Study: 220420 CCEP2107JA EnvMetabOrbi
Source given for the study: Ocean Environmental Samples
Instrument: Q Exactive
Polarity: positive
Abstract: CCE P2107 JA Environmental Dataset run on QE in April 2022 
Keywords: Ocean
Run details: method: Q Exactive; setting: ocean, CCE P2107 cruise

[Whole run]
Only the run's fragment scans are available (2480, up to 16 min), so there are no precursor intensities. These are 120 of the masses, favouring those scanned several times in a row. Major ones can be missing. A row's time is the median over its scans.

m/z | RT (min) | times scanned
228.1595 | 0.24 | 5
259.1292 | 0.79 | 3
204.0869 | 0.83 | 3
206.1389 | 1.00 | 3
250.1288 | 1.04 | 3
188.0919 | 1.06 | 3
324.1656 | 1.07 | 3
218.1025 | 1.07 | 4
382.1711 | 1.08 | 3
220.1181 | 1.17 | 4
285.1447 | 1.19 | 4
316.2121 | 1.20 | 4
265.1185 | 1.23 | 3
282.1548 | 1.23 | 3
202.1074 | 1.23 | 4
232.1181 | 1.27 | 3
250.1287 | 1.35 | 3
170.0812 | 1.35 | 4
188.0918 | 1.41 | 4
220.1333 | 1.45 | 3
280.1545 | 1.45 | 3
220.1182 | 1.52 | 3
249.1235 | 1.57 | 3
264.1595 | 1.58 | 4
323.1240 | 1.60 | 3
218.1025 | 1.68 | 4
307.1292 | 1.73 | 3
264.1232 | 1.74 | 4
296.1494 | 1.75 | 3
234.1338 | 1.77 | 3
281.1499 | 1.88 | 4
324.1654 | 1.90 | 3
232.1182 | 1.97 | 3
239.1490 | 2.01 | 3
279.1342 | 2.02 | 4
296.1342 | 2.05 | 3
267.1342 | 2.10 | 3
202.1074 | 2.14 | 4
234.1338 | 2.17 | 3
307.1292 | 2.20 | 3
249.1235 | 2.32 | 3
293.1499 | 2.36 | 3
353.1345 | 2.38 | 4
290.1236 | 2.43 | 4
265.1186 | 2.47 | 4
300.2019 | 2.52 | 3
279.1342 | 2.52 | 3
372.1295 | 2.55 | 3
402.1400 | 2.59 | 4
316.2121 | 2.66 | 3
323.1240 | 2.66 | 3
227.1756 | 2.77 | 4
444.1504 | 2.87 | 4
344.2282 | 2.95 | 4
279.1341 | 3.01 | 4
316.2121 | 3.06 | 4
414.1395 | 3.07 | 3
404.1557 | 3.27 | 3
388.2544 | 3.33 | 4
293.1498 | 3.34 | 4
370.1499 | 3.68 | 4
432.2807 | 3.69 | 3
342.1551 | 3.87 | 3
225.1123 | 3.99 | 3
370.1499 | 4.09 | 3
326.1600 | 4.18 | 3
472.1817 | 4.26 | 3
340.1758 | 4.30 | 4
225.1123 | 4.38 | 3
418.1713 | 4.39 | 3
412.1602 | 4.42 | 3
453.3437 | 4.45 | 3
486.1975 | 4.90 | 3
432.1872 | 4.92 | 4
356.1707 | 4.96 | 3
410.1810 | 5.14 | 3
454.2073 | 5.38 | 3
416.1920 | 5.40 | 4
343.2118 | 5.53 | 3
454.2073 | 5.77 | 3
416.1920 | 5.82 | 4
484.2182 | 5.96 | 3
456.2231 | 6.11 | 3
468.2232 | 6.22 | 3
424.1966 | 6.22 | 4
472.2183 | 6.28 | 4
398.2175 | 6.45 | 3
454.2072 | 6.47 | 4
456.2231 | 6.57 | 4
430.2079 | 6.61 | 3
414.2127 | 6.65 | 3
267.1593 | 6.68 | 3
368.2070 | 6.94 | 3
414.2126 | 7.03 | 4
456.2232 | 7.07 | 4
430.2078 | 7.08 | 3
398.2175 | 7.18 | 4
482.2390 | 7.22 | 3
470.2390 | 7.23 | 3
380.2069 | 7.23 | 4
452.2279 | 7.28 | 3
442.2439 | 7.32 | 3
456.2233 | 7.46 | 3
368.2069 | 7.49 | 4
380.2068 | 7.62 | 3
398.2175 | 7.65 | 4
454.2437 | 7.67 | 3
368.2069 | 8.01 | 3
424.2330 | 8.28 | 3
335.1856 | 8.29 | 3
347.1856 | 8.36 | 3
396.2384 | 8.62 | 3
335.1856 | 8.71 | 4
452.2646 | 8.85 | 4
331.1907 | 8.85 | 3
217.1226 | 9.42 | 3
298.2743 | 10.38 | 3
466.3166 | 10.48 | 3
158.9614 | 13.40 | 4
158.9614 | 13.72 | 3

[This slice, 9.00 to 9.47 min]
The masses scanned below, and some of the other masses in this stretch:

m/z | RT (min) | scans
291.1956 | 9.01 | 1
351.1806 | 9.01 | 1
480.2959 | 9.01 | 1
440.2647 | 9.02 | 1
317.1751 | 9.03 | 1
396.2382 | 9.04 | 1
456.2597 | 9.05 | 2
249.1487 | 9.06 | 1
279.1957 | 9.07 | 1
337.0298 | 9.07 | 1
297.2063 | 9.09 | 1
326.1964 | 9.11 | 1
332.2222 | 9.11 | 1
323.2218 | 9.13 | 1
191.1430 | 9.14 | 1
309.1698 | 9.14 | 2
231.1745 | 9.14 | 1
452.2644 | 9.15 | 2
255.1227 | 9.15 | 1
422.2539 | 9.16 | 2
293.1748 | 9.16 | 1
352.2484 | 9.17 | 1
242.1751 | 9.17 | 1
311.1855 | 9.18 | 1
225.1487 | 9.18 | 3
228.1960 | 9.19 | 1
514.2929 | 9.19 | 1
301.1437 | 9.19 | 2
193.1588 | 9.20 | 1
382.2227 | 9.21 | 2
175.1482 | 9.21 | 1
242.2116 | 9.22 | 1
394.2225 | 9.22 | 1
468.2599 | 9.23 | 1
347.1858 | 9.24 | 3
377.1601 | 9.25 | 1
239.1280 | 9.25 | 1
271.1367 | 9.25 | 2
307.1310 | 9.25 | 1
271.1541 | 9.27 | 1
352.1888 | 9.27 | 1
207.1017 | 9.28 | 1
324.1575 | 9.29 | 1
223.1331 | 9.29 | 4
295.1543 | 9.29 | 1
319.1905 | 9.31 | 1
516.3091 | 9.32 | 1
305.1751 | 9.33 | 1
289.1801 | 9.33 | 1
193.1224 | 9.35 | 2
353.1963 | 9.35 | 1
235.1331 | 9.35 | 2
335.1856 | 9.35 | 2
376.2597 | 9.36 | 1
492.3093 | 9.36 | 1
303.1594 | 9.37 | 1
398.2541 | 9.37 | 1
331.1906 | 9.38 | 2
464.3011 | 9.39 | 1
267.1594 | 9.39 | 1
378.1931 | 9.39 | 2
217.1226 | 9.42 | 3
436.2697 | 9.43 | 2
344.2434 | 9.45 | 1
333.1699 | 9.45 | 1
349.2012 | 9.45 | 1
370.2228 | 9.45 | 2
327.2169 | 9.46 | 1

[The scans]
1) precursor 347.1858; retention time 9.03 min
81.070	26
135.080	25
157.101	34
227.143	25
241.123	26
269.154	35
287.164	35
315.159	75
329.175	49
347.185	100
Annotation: Composition C20H27O5+; not identified further.
Peak assignments: 347.185: C20H27O5+ precursor | 329.175: C20H25O4+ (loss of H2O) | 315.159: C19H23O4+ (loss of CH4O) | 287.164: C18H23O3+ (loss of C2H4O2) | 269.154: C18H21O2+ (loss of C2H6O3) | 241.123: C16H17O2+ (loss of C4H10O3) | 227.143: C16H19O+ (loss of C4H8O4) | 157.101: C12H13+ (loss of C8H14O5) | 135.080: C9H11O+ | 81.070: C6H9+

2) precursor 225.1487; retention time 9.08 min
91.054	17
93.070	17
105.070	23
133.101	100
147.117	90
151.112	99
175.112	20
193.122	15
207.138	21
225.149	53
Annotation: Ion C13H21O3+, likely [M+H]+ of C13H20O3; structure open.
Ranked candidates for C13H20O3 [M+H]+: Methyl jasmonate, CCC=CCC1C(=O)CCC1CC(=O)OC (22%) | none of these (78%)
Peak assignments: 225.149: C13H21O3+ precursor | 207.138: C13H19O2+ (loss of H2O) | 193.122: C12H17O2+ (loss of CH4O) | 175.112: C12H15O+ | 151.112: C10H15O+ (loss of C3H6O2) | 147.117: C11H15+ (loss of C2H6O3) | 105.070: C8H9+ (loss of C5H12O3) | 93.070: C7H9+ (loss of C6H12O3) | 91.054: C7H7+ (loss of C6H14O3)

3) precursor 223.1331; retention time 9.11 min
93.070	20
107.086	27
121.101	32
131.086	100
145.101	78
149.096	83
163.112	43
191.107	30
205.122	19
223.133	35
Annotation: Level 3: related to the [M+H]+ ion of Methyl jasmonate, CCC=CCC1C(=O)CCC1CC(=O)OC, with -H2 (-2.0157 Da). Ion C13H19O3+, neutral C13H18O3. Most simply two fewer hydrogens (one more ring or double bond), position undetermined. The scaffold is a hypothesis.
Peak assignments: 223.133: C13H19O3+ precursor | 205.122: C13H17O2+ (loss of H2O) | 191.107: C12H15O2+ (loss of CH4O) | 163.112: C11H15O+ (loss of C2H4O2) | 149.096: C10H13O+ (loss of C3H6O2) | 131.086: C10H11+ (loss of C3H8O3) | 121.101: C9H13+ (loss of C4H6O3) | 107.086: C8H11+ (loss of C5H8O3) | 93.070: C7H9+ (loss of C6H10O3)

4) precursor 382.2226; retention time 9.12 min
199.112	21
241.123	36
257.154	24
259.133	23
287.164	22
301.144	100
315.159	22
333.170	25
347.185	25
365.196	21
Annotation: Ion C20H32NO6+, likely [M+NH4]+ of C20H28O6; structure open.
Peak assignments: 365.196: C20H29O6+ (loss of NH3) | 347.185: C20H27O5+ (loss of H2O + NH3) | 333.170: C19H25O5+ | 315.159: C19H23O4+ | 301.144: C18H21O4+ | 287.164: C18H23O3+ | 257.154: C17H21O2+ | 199.112: C14H15O+

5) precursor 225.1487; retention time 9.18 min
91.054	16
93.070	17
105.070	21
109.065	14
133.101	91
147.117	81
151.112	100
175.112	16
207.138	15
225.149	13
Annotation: Composition C13H21O3+; not identified further.
Peak assignments: 225.149: C13H21O3+ precursor | 207.138: C13H19O2+ (loss of H2O) | 175.112: C12H15O+ | 151.112: C10H15O+ (loss of C3H6O2) | 147.117: C11H15+ (loss of C2H6O3) | 109.065: C7H9O+ (loss of C6H12O2) | 105.070: C8H9+ (loss of C5H12O3) | 93.070: C7H9+ (loss of C6H12O3) | 91.054: C7H7+ (loss of C6H14O3)

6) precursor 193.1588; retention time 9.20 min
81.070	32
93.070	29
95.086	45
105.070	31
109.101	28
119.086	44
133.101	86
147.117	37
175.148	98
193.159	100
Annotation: Composition C13H21O+; not identified further. Possibly formed in the source.
Peak assignments: 193.159: C13H21O+ precursor | 175.148: C13H19+ (loss of H2O) | 147.117: C11H15+ (loss of C2H6O) | 119.086: C9H11+ (loss of C4H10O) | 109.101: C8H13+ (loss of C5H8O) | 105.070: C8H9+ (loss of C5H12O) | 95.086: C7H11+ (loss of C6H10O) | 93.070: C7H9+ (loss of C6H12O) | 81.070: C6H9+ (loss of C7H12O)

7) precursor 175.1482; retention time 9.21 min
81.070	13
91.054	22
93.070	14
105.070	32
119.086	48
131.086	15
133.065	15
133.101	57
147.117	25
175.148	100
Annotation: Composition C13H19+; not identified further. Possibly formed in the source.
Peak assignments: 175.148: C13H19+ precursor | 147.117: C11H15+ (loss of C2H4) | 131.086: C10H11+ (loss of C3H8) | 119.086: C9H11+ (loss of C4H8) | 105.070: C8H9+ (loss of C5H10) | 93.070: C7H9+ (loss of C6H10) | 91.054: C7H7+ (loss of C6H12) | 81.070: C6H9+ (loss of C7H10)

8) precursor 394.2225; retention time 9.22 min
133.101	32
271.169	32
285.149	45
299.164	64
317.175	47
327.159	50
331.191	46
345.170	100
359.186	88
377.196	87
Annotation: Ion C21H32NO6+, likely [M+NH4]+ of C21H28O6; structure open.
Peak assignments: 377.196: C21H29O6+ (loss of NH3) | 359.186: C21H27O5+ (loss of H2O + NH3) | 345.170: C20H25O5+ | 331.191: C20H27O4+ (loss of CH5NO2) | 327.159: C20H23O4+ | 317.175: C19H25O4+ (loss of C2H7NO2) | 299.164: C19H23O3+ | 285.149: C18H21O3+ | 271.169: C18H23O2+ (loss of C3H9NO4)

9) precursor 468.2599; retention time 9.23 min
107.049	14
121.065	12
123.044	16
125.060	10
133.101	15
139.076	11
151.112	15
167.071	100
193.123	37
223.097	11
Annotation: Ion C24H38NO8+, likely [M+NH4]+ of C24H34O8; structure open.
Peak assignments: 223.097: C12H15O4+ | 193.123: C12H17O2+ | 167.071: C9H11O3+ | 151.112: C10H15O+ | 139.076: C8H11O2+ | 125.060: C7H9O2+ | 123.044: C7H7O2+ | 121.065: C8H9O+ | 107.049: C7H7O+

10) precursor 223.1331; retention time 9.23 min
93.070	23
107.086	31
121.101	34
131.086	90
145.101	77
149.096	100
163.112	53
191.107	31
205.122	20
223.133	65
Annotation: Level 3: related to the [M+H]+ ion of Methyl jasmonate, CCC=CCC1C(=O)CCC1CC(=O)OC, with -H2 (-2.0157 Da). Formula C13H18O3, [M+H]+. Reads as two fewer hydrogens (one more ring or double bond). The formula is firmer than the structure.
Peak assignments: 223.133: C13H19O3+ precursor | 205.122: C13H17O2+ (loss of H2O) | 191.107: C12H15O2+ (loss of CH4O) | 163.112: C11H15O+ (loss of C2H4O2) | 149.096: C10H13O+ (loss of C3H6O2) | 131.086: C10H11+ (loss of C3H8O3) | 121.101: C9H13+ (loss of C4H6O3) | 107.086: C8H11+ (loss of C5H8O3) | 93.070: C7H9+ (loss of C6H10O3)

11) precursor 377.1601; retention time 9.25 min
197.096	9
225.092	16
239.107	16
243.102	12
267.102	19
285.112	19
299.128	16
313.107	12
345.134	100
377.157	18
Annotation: Ion C20H25O7+, likely [M+H]+ of C20H24O7; structure open.
Peak assignments: 377.157: C20H25O7+ precursor | 345.134: C19H21O6+ (loss of CH4O) | 313.107: C18H17O5+ | 299.128: C18H19O4+ (loss of C2H6O3) | 285.112: C17H17O4+ (loss of C3H8O3) | 267.102: C17H15O3+ | 243.102: C15H15O3+ (loss of C5H10O4) | 239.107: C16H15O2+ (loss of C4H10O5) | 225.092: C15H13O2+ (loss of C5H12O5) | 197.096: C14H13O+ (loss of C6H12O6)

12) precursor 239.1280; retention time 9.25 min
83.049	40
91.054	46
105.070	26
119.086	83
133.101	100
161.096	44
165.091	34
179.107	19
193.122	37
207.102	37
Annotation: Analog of Methyl jasmonate (CCC=CCC1C(=O)CCC1CC(=O)OC); mass difference +13.9793, +O -H2. Ion C13H19O4+, neutral C13H18O4. The scaffold is a hypothesis.
Peak assignments: 207.102: C12H15O3+ (loss of CH4O) | 193.122: C12H17O2+ (loss of CH2O2) | 179.107: C11H15O2+ (loss of C2H4O2) | 165.091: C10H13O2+ (loss of C3H6O2) | 161.096: C11H13O+ (loss of C2H6O3) | 119.086: C9H11+ (loss of C4H8O4) | 105.070: C8H9+ (loss of C5H10O4) | 91.054: C7H7+ (loss of C6H12O4) | 83.049: C5H7O+ (loss of C8H12O3)

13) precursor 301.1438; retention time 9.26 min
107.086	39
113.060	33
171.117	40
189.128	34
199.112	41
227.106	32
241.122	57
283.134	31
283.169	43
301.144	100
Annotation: Composition C18H21O4+; not identified further.
Peak assignments: 301.144: C18H21O4+ precursor | 241.122: C16H17O2+ (loss of C2H4O2) | 227.106: C15H15O2+ (loss of C3H6O2) | 199.112: C14H15O+ (loss of C4H6O3) | 189.128: C13H17O+ (loss of C5H4O3) | 171.117: C13H15+ (loss of C5H6O4) | 113.060: C6H9O2+ (loss of C12H12O2) | 107.086: C8H11+ (loss of C10H10O4)

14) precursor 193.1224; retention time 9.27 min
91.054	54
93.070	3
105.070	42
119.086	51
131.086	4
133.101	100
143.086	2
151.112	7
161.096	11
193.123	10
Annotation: Composition C12H17O2+; not identified further.
Peak assignments: 193.123: C12H17O2+ precursor | 161.096: C11H13O+ (loss of CH4O) | 151.112: C10H15O+ (loss of C2H2O) | 119.086: C9H11+ (loss of C3H6O2) | 105.070: C8H9+ (loss of C4H8O2) | 91.054: C7H7+ (loss of C5H10O2)

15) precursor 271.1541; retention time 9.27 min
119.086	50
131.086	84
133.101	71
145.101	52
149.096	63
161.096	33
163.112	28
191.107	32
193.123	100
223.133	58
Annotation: Composition C14H23O5+; not identified further.
Peak assignments: 223.133: C13H19O3+ (loss of CH4O2) | 193.123: C12H17O2+ (loss of C2H6O3) | 191.107: C12H15O2+ | 163.112: C11H15O+ (loss of C3H8O4) | 161.096: C11H13O+ | 149.096: C10H13O+ (loss of C4H10O4) | 131.086: C10H11+ | 119.086: C9H11+ (loss of C5H12O5)

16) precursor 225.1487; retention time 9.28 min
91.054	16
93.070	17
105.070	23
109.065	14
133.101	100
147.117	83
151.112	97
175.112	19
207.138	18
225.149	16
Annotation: Composition C13H21O3+; not identified further.
Peak assignments: 225.149: C13H21O3+ precursor | 207.138: C13H19O2+ (loss of H2O) | 175.112: C12H15O+ | 151.112: C10H15O+ (loss of C3H6O2) | 147.117: C11H15+ (loss of C2H6O3) | 109.065: C7H9O+ (loss of C6H12O2) | 105.070: C8H9+ (loss of C5H12O3) | 93.070: C7H9+ (loss of C6H12O3) | 91.054: C7H7+ (loss of C6H14O3)

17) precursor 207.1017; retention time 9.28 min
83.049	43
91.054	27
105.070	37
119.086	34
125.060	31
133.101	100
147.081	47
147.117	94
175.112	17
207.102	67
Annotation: Composition C12H15O3+; not identified further.
Peak assignments: 207.102: C12H15O3+ precursor | 147.081: C10H11O+ (loss of C2H4O2) | 125.060: C7H9O2+ (loss of C5H6O) | 119.086: C9H11+ (loss of C3H4O3) | 105.070: C8H9+ (loss of C4H6O3) | 91.054: C7H7+ (loss of C5H8O3) | 83.049: C5H7O+ (loss of C7H8O2)

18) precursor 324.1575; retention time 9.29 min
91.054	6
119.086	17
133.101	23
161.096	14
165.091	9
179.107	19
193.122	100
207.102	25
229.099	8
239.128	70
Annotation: Composition C14H27ClNO5+; not identified further.
Peak assignments: 229.099: C12H18ClO2+ | 193.122: C12H17O2+ | 179.107: C11H15O2+ | 165.091: C10H13O2+ | 161.096: C11H13O+ | 119.086: C9H11+ | 91.054: C7H7+

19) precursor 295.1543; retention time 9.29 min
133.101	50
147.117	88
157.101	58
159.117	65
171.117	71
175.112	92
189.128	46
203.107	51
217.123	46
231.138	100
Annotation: Ion C16H23O5+, likely [M+H]+ of C16H22O5; structure open.
Peak assignments: 231.138: C15H19O2+ (loss of CH2O2 + H2O) | 217.123: C14H17O2+ (loss of C2H6O3) | 203.107: C13H15O2+ (loss of C3H8O3) | 189.128: C13H17O+ (loss of C3H6O4) | 175.112: C12H15O+ (loss of C4H8O4) | 171.117: C13H15+ (loss of C3H8O5) | 159.117: C12H15+ (loss of C4H8O5) | 157.101: C12H13+ (loss of C4H10O5) | 147.117: C11H15+ (loss of C5H8O5)

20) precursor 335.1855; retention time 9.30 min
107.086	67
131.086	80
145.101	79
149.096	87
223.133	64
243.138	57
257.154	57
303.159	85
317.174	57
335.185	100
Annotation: Composition C19H27O5+; not identified further.
Peak assignments: 335.185: C19H27O5+ precursor | 317.174: C19H25O4+ (loss of H2O) | 303.159: C18H23O4+ (loss of CH4O) | 257.154: C17H21O2+ (loss of C2H6O3) | 243.138: C16H19O2+ (loss of C3H8O3) | 223.133: C13H19O3+ (loss of C6H8O2) | 149.096: C10H13O+ (loss of C9H14O4) | 131.086: C10H11+ | 107.086: C8H11+

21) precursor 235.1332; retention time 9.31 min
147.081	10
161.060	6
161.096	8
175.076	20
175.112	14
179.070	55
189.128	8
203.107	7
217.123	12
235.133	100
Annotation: Composition C14H19O3+; not identified further.
Peak assignments: 235.133: C14H19O3+ precursor | 217.123: C14H17O2+ (loss of H2O) | 203.107: C13H15O2+ (loss of CH4O) | 189.128: C13H17O+ (loss of CH2O2) | 179.070: C10H11O3+ (loss of C4H8) | 175.112: C12H15O+ (loss of C2H4O2) | 175.076: C11H11O2+ (loss of C3H8O) | 161.096: C11H13O+ (loss of C3H6O2) | 161.060: C10H9O2+ (loss of C4H10O) | 147.081: C10H11O+ (loss of C4H8O2)

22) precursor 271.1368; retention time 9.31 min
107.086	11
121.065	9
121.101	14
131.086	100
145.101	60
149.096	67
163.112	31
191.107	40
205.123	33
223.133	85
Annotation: Ion formula probably C14H23O3S+.
Peak assignments: 223.133: C13H19O3+ (loss of CH4S) | 205.123: C13H17O2+ | 191.107: C12H15O2+ | 163.112: C11H15O+ (loss of C3H8O2S) | 149.096: C10H13O+ (loss of C4H10O2S) | 131.086: C10H11+ | 121.101: C9H13+ (loss of C5H10O3S) | 121.065: C8H9O+ (loss of C6H14O2S) | 107.086: C8H11+ (loss of C6H12O3S)

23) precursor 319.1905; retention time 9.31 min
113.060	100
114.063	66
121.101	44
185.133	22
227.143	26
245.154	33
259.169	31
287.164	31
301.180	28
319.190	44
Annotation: Composition C19H27O4+; not identified further.
Peak assignments: 319.190: C19H27O4+ precursor | 301.180: C19H25O3+ (loss of H2O) | 287.164: C18H23O3+ (loss of CH4O) | 259.169: C17H23O2+ (loss of C2H4O2) | 245.154: C16H21O2+ (loss of C3H6O2) | 227.143: C16H19O+ (loss of C3H8O3) | 185.133: C14H17+ (loss of C5H10O4) | 121.101: C9H13+ (loss of C10H14O4) | 113.060: C6H9O2+

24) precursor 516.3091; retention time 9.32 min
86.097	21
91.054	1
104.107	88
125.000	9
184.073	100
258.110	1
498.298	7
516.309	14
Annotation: Lipid: LPC 18:4 (C26H46NO7P, [M+H]+).
Peak assignments: 516.309: C26H47NO7P+ precursor | 498.298: C26H45NO6P+ (loss of H2O) | 184.073: C5H15NO4P+ | 125.000: C2H6O4P+ | 104.107: C5H14NO+ | 86.097: C5H12N+

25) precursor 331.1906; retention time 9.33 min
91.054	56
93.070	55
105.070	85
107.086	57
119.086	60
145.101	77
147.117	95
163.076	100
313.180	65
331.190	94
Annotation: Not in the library, but it fragments like 7-ethenyl-1,4a,7-trimethyl-6-oxo-2,3,4,8,8a,9,10,10a-octahydrophenanthrene-1-carboxylic acid (C=CC1(C)CC2=C(CC1=O)C1(C)CCCC(C)(C(=O)O)C1CC2) offset by +13.9793 = +O -H2. That gives C20H26O4 ([M+H]+). The formula is firmer than the structure.
Peak assignments: 331.190: C20H27O4+ precursor | 313.180: C20H25O3+ (loss of H2O) | 163.076: C10H11O2+ (loss of C10H16O2) | 147.117: C11H15+ (loss of C9H12O4) | 119.086: C9H11+ | 107.086: C8H11+ | 105.070: C8H9+ | 93.070: C7H9+ | 91.054: C7H7+

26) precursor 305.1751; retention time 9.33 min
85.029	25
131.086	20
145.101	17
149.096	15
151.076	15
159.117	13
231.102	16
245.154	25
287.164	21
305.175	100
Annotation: Composition C18H25O4+; not identified further.
Peak assignments: 305.175: C18H25O4+ precursor | 287.164: C18H23O3+ (loss of H2O) | 245.154: C16H21O2+ (loss of C2H4O2) | 231.102: C14H15O3+ (loss of C4H10O) | 159.117: C12H15+ (loss of C6H10O4) | 151.076: C9H11O2+ (loss of C9H14O2) | 149.096: C10H13O+ (loss of C8H12O3) | 131.086: C10H11+ (loss of C8H14O4) | 85.029: C4H5O2+

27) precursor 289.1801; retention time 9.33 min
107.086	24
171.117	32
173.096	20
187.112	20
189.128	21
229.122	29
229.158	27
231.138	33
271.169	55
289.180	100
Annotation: Composition C18H25O3+; not identified further.
Peak assignments: 289.180: C18H25O3+ precursor | 271.169: C18H23O2+ (loss of H2O) | 231.138: C15H19O2+ (loss of C3H6O) | 229.158: C16H21O+ (loss of C2H4O2) | 229.122: C15H17O2+ (loss of C3H8O) | 189.128: C13H17O+ (loss of C5H8O2) | 187.112: C13H15O+ (loss of C5H10O2) | 173.096: C12H13O+ (loss of C6H12O2) | 171.117: C13H15+ (loss of C5H10O3) | 107.086: C8H11+ (loss of C10H14O3)

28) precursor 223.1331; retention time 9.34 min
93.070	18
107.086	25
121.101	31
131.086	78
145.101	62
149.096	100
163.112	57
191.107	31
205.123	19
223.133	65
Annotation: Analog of Methyl jasmonate (CCC=CCC1C(=O)CCC1CC(=O)OC); mass difference -2.0157, -H2. Formula C13H18O3, [M+H]+. Suggests two fewer hydrogens (one more ring or double bond). The scaffold is a hypothesis.
Peak assignments: 223.133: C13H19O3+ precursor | 205.123: C13H17O2+ (loss of H2O) | 191.107: C12H15O2+ (loss of CH4O) | 163.112: C11H15O+ (loss of C2H4O2) | 149.096: C10H13O+ (loss of C3H6O2) | 131.086: C10H11+ (loss of C3H8O3) | 121.101: C9H13+ (loss of C4H6O3) | 107.086: C8H11+ (loss of C5H8O3) | 93.070: C7H9+ (loss of C6H10O3)

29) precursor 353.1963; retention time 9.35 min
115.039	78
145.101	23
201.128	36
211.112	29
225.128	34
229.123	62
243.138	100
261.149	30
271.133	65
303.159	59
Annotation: Composition C19H29O6+; not identified further.
Peak assignments: 303.159: C18H23O4+ | 271.133: C17H19O3+ | 261.149: C16H21O3+ (loss of C3H8O3) | 243.138: C16H19O2+ | 225.128: C16H17O+ | 201.128: C14H17O+ (loss of C5H12O5) | 115.039: C5H7O3+

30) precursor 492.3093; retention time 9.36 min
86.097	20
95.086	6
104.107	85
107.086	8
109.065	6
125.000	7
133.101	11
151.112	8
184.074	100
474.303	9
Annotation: Level 3: LPC 16:2 | C24H46NO7P | [M+H]+.
Peak assignments: 184.074: C5H15NO4P+ | 151.112: C10H15O+ | 125.000: C2H6O4P+ | 109.065: C7H9O+ | 107.086: C8H11+ | 104.107: C5H14NO+ | 95.086: C7H11+ | 86.097: C5H12N+

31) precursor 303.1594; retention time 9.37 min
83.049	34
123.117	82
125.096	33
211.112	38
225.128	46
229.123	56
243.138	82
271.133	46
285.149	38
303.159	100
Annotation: Composition C18H23O4+; not identified further.
Peak assignments: 303.159: C18H23O4+ precursor | 285.149: C18H21O3+ (loss of H2O) | 271.133: C17H19O3+ (loss of CH4O) | 243.138: C16H19O2+ (loss of C2H4O2) | 229.123: C15H17O2+ (loss of C3H6O2) | 225.128: C16H17O+ (loss of C2H6O3) | 211.112: C15H15O+ (loss of C3H8O3) | 125.096: C8H13O+ (loss of C10H10O3) | 123.117: C9H15+ (loss of C9H8O4) | 83.049: C5H7O+

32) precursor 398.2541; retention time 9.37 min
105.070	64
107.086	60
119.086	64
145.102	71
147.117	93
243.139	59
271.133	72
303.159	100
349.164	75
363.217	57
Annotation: Ion C21H36NO6+, likely [M+NH4]+ of C21H32O6; structure open.
Peak assignments: 363.217: C21H31O5+ (loss of H2O + NH3) | 303.159: C18H23O4+ | 147.117: C11H15+ | 119.086: C9H11+ | 107.086: C8H11+ | 105.070: C8H9+

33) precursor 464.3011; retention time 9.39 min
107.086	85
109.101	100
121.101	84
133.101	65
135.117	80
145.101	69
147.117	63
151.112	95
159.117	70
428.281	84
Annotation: Composition C26H42NO6+; not identified further.
Peak assignments: 159.117: C12H15+ | 151.112: C10H15O+ | 147.117: C11H15+ | 135.117: C10H15+ | 121.101: C9H13+ | 109.101: C8H13+ | 107.086: C8H11+

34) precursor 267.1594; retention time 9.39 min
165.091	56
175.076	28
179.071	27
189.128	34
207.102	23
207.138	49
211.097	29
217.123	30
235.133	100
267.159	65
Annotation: Level 3: related to the [M+H]+ ion of Methyl jasmonate, CCC=CCC1C(=O)CCC1CC(=O)OC, with +C2H2O (+42.0106 Da). Likely C15H22O4, observed as [M+H]+. The formula is firmer than the structure.
Peak assignments: 267.159: C15H23O4+ precursor | 235.133: C14H19O3+ (loss of CH4O) | 217.123: C14H17O2+ | 211.097: C11H15O4+ (loss of C4H8) | 207.138: C13H19O2+ (loss of C2H4O2) | 207.102: C12H15O3+ (loss of C3H8O) | 189.128: C13H17O+ (loss of C2H6O3) | 179.071: C10H11O3+ (loss of C5H12O) | 165.091: C10H13O2+ (loss of C5H10O2)

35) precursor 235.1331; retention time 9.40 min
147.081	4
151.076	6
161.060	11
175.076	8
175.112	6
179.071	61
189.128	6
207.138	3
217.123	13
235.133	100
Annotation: Composition C14H19O3+; not identified further.
Peak assignments: 235.133: C14H19O3+ precursor | 217.123: C14H17O2+ (loss of H2O) | 207.138: C13H19O2+ (loss of CO) | 189.128: C13H17O+ (loss of CH2O2) | 179.071: C10H11O3+ (loss of C4H8) | 175.112: C12H15O+ (loss of C2H4O2) | 175.076: C11H11O2+ (loss of C3H8O) | 161.060: C10H9O2+ (loss of C4H10O) | 151.076: C9H11O2+ (loss of C5H8O) | 147.081: C10H11O+ (loss of C4H8O2)

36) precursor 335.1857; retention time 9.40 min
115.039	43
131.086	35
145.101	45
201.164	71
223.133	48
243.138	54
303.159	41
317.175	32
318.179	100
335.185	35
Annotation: Composition C19H27O5+; not identified further.
Peak assignments: 335.185: C19H27O5+ precursor | 317.175: C19H25O4+ (loss of H2O) | 303.159: C18H23O4+ (loss of CH4O) | 243.138: C16H19O2+ (loss of C3H8O3) | 223.133: C13H19O3+ (loss of C6H8O2) | 201.164: C15H21+ (loss of C4H6O5) | 131.086: C10H11+ | 115.039: C5H7O3+

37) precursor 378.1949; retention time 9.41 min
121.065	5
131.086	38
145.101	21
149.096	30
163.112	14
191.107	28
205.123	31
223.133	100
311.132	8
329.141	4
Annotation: Ion C17H32NO6S+, likely [M+NH4]+ of C17H28O6S; structure open.
Peak assignments: 311.132: C16H23O4S+ | 223.133: C13H19O3+ | 205.123: C13H17O2+ | 191.107: C12H15O2+ | 163.112: C11H15O+ | 149.096: C10H13O+ | 131.086: C10H11+ | 121.065: C8H9O+

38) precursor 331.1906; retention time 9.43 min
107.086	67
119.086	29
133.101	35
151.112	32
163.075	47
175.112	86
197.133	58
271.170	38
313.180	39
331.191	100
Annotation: Composition C20H27O4+; not identified further.
Peak assignments: 331.191: C20H27O4+ precursor | 313.180: C20H25O3+ (loss of H2O) | 271.170: C18H23O2+ (loss of C2H4O2) | 197.133: C15H17+ (loss of C5H10O4) | 175.112: C12H15O+ (loss of C8H12O3) | 163.075: C10H11O2+ (loss of C10H16O2) | 151.112: C10H15O+ (loss of C10H12O3) | 119.086: C9H11+ | 107.086: C8H11+

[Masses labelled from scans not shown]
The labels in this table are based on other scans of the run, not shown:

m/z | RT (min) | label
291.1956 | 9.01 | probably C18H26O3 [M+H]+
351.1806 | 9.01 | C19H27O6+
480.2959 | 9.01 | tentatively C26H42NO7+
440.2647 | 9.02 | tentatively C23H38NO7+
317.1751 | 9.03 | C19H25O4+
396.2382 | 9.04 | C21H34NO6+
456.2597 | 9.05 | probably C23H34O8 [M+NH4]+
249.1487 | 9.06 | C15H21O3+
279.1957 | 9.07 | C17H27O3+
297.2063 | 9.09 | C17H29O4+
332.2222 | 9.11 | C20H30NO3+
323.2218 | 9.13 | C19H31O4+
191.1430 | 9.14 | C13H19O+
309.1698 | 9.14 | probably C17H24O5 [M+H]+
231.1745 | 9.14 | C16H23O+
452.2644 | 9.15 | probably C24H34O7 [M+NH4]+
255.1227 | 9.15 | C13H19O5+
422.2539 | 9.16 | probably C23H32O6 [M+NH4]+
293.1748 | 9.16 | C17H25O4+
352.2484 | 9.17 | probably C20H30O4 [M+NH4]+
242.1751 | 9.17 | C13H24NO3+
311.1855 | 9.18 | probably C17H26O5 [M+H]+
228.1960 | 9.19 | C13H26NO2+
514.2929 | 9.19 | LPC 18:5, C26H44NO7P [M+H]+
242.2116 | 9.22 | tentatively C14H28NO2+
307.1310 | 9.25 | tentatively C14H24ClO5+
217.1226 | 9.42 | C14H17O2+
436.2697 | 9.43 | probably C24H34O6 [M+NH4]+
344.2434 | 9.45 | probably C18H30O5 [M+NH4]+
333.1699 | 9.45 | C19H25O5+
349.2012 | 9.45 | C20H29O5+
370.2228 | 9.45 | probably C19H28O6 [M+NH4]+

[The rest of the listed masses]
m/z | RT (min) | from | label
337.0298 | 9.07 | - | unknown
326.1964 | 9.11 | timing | probably [M+NH4]+ of the molecule that gives 309.1698 (C17H24O5)
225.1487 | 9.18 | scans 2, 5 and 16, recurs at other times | probably C13H20O3 [M+H]+ (perhaps background, or a peak's tail)
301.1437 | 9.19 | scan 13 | C18H21O4+
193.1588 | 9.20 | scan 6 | C13H21O+
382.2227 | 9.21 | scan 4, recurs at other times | probably C20H28O6 [M+NH4]+ (perhaps background, or a peak's tail)
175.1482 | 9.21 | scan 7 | C13H19+
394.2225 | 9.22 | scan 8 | probably C21H28O6 [M+NH4]+
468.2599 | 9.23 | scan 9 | probably C24H34O8 [M+NH4]+
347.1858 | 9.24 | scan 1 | C20H27O5+
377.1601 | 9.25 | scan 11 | probably C20H24O7 [M+H]+
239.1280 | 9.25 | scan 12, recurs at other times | C13H19O4+ (perhaps background, or a peak's tail)
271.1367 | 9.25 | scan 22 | tentatively C14H23O3S+
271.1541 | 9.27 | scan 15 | C14H23O5+
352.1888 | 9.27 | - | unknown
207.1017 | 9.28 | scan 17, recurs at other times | C12H15O3+ (perhaps background, or a peak's tail)
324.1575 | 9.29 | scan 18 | C14H27ClNO5+
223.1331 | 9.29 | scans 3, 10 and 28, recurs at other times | probably C13H18O3 [M+H]+ (perhaps background, or a peak's tail)
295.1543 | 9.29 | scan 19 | probably C16H22O5 [M+H]+
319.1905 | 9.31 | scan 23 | C19H27O4+
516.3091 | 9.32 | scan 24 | LPC 18:4, C26H46NO7P [M+H]+
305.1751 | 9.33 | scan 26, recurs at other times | C18H25O4+ (perhaps background, or a peak's tail)
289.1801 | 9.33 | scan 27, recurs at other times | C18H25O3+ (perhaps background, or a peak's tail)
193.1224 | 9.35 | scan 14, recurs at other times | C12H17O2+ (perhaps background, or a peak's tail)
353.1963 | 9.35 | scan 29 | C19H29O6+
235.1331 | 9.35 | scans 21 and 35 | C14H19O3+
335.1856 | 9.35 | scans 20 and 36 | C19H27O5+
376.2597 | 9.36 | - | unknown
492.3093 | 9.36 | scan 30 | LPC 16:2, C24H46NO7P [M+H]+
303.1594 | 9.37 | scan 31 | C18H23O4+
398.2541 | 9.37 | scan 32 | probably C21H32O6 [M+NH4]+
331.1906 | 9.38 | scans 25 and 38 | probably C20H26O4 [M+H]+
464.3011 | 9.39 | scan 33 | C26H42NO6+
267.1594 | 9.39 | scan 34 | probably C15H22O4 [M+H]+
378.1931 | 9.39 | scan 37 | probably C17H28O6S [M+NH4]+
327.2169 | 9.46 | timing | probably [M+H]+ of the molecule that gives 344.2434 (C18H30O5)

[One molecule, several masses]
- At 9.14 min, 2 masses probably come from one molecule, C17H24O5: 309.1698 [M+H]+ and 326.1964 [M+NH4]+.
- At 9.45 min, 2 masses probably come from one molecule, C18H30O5: 344.2434 [M+NH4]+ and 327.2169 [M+H]+.